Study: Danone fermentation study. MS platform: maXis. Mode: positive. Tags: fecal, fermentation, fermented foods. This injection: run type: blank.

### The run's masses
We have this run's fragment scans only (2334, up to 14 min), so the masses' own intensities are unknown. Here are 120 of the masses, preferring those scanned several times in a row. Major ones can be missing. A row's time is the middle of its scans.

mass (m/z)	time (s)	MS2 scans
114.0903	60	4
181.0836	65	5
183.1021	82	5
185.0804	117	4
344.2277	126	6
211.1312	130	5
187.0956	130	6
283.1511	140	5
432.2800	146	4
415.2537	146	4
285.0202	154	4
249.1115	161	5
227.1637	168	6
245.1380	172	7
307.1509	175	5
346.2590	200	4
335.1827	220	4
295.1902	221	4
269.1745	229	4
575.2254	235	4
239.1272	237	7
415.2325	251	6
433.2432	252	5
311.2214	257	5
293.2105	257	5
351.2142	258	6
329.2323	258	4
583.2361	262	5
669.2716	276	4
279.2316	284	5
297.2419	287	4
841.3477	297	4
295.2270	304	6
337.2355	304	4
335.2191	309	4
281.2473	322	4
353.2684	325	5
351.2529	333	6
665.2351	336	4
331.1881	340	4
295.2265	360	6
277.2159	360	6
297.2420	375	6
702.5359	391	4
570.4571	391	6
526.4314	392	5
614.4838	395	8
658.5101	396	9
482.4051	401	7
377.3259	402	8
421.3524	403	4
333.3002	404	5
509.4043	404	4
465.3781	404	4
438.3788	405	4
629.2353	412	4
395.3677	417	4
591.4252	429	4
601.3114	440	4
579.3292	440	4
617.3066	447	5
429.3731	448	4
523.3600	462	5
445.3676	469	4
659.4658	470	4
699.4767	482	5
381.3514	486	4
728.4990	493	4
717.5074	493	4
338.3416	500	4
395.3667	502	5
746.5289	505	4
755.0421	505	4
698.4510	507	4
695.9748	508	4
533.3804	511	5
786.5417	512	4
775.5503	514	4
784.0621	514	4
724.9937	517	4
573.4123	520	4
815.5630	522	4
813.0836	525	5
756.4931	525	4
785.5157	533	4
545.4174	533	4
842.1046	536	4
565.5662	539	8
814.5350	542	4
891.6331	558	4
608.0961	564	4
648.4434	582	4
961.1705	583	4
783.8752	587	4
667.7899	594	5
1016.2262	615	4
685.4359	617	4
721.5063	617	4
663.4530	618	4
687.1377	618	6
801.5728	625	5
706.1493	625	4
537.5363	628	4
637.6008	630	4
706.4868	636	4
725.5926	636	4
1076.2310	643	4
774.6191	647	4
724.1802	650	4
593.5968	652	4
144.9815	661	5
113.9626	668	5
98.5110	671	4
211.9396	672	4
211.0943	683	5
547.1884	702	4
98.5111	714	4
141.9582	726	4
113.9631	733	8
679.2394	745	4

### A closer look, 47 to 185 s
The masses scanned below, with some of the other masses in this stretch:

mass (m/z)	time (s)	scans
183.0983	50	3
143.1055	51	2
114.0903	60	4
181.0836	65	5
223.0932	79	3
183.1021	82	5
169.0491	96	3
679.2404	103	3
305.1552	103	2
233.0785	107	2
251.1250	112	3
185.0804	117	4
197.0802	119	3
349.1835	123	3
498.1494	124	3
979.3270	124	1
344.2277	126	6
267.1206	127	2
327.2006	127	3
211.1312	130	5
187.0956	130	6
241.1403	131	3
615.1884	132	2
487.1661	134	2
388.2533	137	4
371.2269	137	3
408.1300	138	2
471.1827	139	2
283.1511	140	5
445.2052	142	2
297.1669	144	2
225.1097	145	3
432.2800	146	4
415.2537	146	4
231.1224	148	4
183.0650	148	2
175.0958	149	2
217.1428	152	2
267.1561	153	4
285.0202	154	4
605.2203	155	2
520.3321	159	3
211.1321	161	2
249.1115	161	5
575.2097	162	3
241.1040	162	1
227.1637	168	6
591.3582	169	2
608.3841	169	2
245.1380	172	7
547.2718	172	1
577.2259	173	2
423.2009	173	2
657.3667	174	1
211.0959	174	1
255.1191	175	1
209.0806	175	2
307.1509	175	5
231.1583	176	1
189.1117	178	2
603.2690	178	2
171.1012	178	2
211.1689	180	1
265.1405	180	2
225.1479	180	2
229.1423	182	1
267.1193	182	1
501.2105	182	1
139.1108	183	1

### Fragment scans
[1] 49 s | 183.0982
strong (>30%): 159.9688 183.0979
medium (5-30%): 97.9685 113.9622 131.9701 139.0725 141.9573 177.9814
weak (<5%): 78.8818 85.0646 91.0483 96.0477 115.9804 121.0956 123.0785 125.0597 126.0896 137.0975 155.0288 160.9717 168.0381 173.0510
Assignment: Reads as inorganic or metal-containing ion.

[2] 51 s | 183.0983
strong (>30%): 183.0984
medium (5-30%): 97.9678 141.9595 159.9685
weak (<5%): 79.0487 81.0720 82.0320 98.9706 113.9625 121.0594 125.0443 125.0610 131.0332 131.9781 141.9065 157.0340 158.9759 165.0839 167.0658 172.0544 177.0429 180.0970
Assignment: Reads as inorganic or metal-containing ion. A better scan would help confirm this.

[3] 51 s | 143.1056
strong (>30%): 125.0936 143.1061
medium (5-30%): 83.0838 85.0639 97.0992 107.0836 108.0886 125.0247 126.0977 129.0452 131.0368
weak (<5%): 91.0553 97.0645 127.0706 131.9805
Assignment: Precursor loses 2 H2O to 107.0836, CH2O2 to 97.0992, C2H4O2 to 83.0838. Ion formula probably C8H15O2+. A better scan would help confirm this.

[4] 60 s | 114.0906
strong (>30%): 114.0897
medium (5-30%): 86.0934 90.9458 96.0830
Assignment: Ion formula probably C6H12NO+.

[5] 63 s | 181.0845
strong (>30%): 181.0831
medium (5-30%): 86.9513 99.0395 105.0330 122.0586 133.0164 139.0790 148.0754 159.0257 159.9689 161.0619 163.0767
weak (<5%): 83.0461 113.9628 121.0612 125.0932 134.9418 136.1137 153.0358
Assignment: Ion formula probably C8H14NaO3+. This ion alone may not settle the call.

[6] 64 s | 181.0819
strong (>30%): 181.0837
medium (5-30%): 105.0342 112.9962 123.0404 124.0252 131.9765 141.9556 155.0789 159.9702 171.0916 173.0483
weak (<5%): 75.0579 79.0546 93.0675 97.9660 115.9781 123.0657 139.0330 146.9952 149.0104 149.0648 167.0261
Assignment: Formula: undetermined. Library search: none.

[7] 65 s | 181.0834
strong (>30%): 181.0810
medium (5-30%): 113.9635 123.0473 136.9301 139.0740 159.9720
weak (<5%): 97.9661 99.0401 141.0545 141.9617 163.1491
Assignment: Reads as inorganic or metal-containing ion. A better scan would help confirm this.

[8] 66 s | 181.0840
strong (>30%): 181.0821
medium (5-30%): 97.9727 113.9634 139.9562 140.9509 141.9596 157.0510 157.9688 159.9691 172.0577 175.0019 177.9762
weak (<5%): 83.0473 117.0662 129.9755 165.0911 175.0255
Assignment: Reads as inorganic or metal-containing ion. A better scan would help confirm this.

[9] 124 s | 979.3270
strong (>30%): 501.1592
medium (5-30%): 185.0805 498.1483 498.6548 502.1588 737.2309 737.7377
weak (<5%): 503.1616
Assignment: The ion is C40H60NaO26+.

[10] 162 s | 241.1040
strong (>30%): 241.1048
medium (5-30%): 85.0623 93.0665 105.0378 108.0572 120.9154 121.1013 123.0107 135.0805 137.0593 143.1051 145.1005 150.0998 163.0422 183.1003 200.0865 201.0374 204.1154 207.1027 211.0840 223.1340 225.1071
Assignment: Formula: undetermined. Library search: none.

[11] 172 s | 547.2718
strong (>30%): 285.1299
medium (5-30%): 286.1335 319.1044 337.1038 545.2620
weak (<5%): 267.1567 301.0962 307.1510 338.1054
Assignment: Likely the lipid MG 9:1;O2 (C12H22O6, [2M+Na]+). This ion alone may not settle the call.

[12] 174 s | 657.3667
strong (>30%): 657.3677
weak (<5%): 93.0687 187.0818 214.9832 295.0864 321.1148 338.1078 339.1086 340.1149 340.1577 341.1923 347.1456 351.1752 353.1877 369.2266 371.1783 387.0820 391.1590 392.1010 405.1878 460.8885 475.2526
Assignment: Ion formula probably C28H58NaO15+. This ion alone may not settle the call.

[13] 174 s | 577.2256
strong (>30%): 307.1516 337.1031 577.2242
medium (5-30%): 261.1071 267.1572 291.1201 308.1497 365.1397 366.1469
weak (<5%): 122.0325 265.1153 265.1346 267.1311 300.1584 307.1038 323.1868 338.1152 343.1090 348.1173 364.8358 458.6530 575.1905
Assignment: Ion formula probably C27H38NaO12+. A better scan would help confirm this.

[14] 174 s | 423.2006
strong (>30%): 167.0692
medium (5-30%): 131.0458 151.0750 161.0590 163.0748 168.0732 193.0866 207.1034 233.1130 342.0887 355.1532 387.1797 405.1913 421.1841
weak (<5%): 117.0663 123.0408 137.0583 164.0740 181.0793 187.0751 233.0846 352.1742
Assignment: Precursor loses H2O to 405.1913, 2 H2O to 387.1797. [M+H]+ of C22H30O8; best candidate, uncertain: 5,5'-Dimethoxysecoisolariciresinol, COc1cc(CC(CO)C(CO)Cc2cc(OC)c(O)c(OC)c2)cc(OC)c1O.
Structure candidates for C22H30O8 [M+H]+, most likely first:
  5,5'-Dimethoxysecoisolariciresinol, COc1cc(CC(CO)C(CO)Cc2cc(OC)c(O)c(OC)c2)cc(OC)c1O, p=0.55
  not listed, p=0.45

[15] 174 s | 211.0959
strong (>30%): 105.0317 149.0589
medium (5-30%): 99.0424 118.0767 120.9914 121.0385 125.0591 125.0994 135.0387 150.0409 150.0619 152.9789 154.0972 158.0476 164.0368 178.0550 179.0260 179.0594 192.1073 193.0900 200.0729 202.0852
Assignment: Ion C11H15O4+, likely [M+H]+ of C11H14O4; structure open.

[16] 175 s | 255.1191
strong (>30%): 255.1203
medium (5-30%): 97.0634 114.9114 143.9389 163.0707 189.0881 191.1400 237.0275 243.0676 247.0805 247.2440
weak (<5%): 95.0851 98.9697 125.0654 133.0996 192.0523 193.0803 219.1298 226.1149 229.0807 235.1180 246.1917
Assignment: Small ions: 95.0851 C7H11+. Formula: undetermined. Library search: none.

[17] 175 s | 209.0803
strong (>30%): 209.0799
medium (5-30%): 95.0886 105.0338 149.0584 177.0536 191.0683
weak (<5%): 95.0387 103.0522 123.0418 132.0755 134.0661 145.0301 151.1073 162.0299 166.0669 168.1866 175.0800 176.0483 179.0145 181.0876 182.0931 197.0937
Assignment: Precursor loses CH4O to 177.0536, C2H4O2 to 149.0584. The ion is C11H13O4+.

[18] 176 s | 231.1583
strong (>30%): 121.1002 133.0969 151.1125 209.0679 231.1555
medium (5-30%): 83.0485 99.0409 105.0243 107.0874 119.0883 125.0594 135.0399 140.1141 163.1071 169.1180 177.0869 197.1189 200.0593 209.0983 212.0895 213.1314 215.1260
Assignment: Small ions: 163.1071 C6H15N2O3+. Formula: undetermined. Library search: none.

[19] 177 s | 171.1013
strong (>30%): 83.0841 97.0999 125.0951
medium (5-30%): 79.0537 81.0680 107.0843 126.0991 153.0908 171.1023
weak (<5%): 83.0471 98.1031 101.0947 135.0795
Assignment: Precursor loses CH2O2 to 125.0951, CH2O2 + H2O to 107.0843, C2H2O3 to 97.0999. The ion is C9H15O3+. A better scan would help confirm this.

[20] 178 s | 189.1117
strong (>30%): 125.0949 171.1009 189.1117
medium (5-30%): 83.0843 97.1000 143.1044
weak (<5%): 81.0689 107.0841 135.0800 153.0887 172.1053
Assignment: [M+H]+ of Azelaic acid (C9H16O4); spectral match. O=C(O)CCCCCCCC(=O)O In shorthand, FA 9:1;O2.

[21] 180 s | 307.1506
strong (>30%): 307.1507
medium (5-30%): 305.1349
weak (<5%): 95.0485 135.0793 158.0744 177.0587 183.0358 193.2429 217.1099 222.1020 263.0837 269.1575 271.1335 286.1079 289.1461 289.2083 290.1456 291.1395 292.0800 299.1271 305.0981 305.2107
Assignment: Ion formula probably C15H24NaO5+. A better scan would help confirm this.

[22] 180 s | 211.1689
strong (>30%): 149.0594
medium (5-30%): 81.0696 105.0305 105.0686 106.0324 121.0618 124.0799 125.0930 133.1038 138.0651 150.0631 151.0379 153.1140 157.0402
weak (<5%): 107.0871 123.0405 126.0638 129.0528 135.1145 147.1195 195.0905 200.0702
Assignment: The ion is C13H23O2+. A better scan would help confirm this. Much of the strong signal is not assigned to this ion.

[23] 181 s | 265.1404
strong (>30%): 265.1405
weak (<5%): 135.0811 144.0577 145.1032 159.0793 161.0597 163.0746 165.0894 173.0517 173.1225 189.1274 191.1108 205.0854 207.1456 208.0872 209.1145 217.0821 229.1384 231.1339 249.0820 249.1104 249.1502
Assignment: Ion formula probably C13H22NaO4+. A better scan would help confirm this.

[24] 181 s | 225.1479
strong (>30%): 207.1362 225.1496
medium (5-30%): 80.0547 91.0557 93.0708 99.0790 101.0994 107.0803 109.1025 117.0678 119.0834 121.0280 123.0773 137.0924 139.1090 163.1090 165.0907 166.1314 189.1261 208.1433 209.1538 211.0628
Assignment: Precursor loses H2O to 207.1362, 2 H2O to 189.1261. Ion formula probably C13H21O3+.

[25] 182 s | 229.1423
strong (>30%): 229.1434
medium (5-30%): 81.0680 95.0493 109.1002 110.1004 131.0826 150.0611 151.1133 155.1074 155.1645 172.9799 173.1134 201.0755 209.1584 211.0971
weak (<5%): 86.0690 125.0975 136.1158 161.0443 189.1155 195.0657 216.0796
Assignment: Ion formula probably C12H21O4+. A better scan would help confirm this.

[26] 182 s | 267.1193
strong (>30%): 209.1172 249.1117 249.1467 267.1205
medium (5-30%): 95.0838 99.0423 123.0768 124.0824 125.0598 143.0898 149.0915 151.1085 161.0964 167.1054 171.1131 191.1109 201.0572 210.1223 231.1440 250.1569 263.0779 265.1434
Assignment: Ion formula probably C12H20NaO5+. A better scan would help confirm this.

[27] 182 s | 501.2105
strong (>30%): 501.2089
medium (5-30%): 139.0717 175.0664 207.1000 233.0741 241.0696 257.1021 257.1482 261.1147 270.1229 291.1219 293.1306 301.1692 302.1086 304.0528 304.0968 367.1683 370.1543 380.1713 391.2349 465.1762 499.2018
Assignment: Ion formula probably C25H34NaO9+. A better scan would help confirm this.

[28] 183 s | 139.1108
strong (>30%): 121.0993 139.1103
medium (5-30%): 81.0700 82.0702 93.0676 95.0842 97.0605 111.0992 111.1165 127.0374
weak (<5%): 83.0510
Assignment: Precursor loses H2O to 121.0993, CO to 111.1165. The ion is C9H15O+. A better scan would help confirm this.

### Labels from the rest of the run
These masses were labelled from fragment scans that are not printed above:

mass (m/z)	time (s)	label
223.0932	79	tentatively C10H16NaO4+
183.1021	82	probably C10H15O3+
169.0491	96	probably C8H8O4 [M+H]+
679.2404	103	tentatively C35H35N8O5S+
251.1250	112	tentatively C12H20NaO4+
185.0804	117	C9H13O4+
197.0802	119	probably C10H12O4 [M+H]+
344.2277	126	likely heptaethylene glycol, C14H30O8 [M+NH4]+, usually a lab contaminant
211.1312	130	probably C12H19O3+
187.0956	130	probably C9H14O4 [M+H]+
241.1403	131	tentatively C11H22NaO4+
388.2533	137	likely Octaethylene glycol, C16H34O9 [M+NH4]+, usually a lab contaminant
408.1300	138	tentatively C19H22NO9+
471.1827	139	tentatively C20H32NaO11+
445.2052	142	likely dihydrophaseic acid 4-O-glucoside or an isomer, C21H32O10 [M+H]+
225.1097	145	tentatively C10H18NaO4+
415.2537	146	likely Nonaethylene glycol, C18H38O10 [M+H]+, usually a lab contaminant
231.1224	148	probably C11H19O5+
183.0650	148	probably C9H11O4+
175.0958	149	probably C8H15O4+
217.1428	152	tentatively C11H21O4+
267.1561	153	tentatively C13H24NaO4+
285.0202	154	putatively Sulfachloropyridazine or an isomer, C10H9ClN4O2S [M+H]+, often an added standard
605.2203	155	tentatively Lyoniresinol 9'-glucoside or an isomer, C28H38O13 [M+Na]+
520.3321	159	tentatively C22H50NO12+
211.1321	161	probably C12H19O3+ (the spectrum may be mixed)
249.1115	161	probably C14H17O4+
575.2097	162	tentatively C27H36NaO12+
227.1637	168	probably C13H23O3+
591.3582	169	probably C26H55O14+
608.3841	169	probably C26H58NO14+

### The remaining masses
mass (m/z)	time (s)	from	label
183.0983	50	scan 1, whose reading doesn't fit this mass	unknown
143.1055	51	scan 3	tentatively C8H15O2+
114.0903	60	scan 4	tentatively C6H12NO+
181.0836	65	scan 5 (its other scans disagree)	tentatively C8H14NaO3+
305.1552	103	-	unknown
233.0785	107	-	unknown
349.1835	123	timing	probably [M+Na]+ of the molecule that gives 344.2277 (likely heptaethylene glycol), usually a lab contaminant
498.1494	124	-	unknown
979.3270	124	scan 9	C40H60NaO26+
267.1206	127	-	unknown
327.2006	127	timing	probably [M+H]+ of the molecule that gives 344.2277 (likely heptaethylene glycol), usually a lab contaminant
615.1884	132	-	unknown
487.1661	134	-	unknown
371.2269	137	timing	probably [M+H]+ of the molecule that gives 388.2533 (likely Octaethylene glycol), usually a lab contaminant
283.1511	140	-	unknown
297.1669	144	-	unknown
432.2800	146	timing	probably [M+NH4]+ of the molecule that gives 415.2537 (likely Nonaethylene glycol), usually a lab contaminant
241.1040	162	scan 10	unknown
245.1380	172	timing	probably [M+H-H2O]+ of the molecule that gives 547.2718 (likely MG 9:1;O2)
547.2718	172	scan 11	likely MG 9:1;O2, C12H22O6 [2M+Na]+
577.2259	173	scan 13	tentatively C27H38NaO12+
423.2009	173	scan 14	tentatively 5,5'-Dimethoxysecoisolariciresinol, C22H30O8 [M+H]+
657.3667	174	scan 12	tentatively C28H58NaO15+
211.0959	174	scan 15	probably C11H14O4 [M+H]+
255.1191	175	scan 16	unknown
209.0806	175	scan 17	probably C11H13O4+
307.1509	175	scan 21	tentatively C15H24NaO5+
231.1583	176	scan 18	unknown
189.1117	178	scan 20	putatively Azelaic acid, C9H16O4 [M+H]+
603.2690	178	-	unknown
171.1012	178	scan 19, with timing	probably [M+H-H2O]+ of the molecule that gives 189.1117 (putatively Azelaic acid)
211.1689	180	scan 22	probably C13H23O2+ (the spectrum may be mixed)
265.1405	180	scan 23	tentatively C13H22NaO4+
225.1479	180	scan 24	tentatively C13H21O3+
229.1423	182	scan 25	tentatively C12H21O4+
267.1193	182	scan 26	tentatively C12H20NaO5+
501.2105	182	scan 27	tentatively C25H34NaO9+
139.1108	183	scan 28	probably C9H15O+

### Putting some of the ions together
- At 126 s, 3 masses probably come from one molecule, likely heptaethylene glycol (C14H30O8), usually a lab contaminant: 344.2277 [M+NH4]+, 327.2006 [M+H]+ and 349.1835 [M+Na]+.
- At 137 s, 2 masses probably come from one molecule, likely Octaethylene glycol (C16H34O9), usually a lab contaminant: 388.2533 [M+NH4]+ and 371.2269 [M+H]+.
- At 146 s, 2 masses probably come from one molecule, likely Nonaethylene glycol (C18H38O10), usually a lab contaminant: 415.2537 [M+H]+ and 432.2800 [M+NH4]+.
- At 172 s, 2 masses probably come from one molecule, likely MG 9:1;O2 (C12H22O6): 547.2718 [2M+Na]+ and 245.1380 [M+H-H2O]+.
- At 178 s, 2 masses probably come from one molecule, putatively Azelaic acid (C9H16O4): 189.1117 [M+H]+ and 171.1012 [M+H-H2O]+.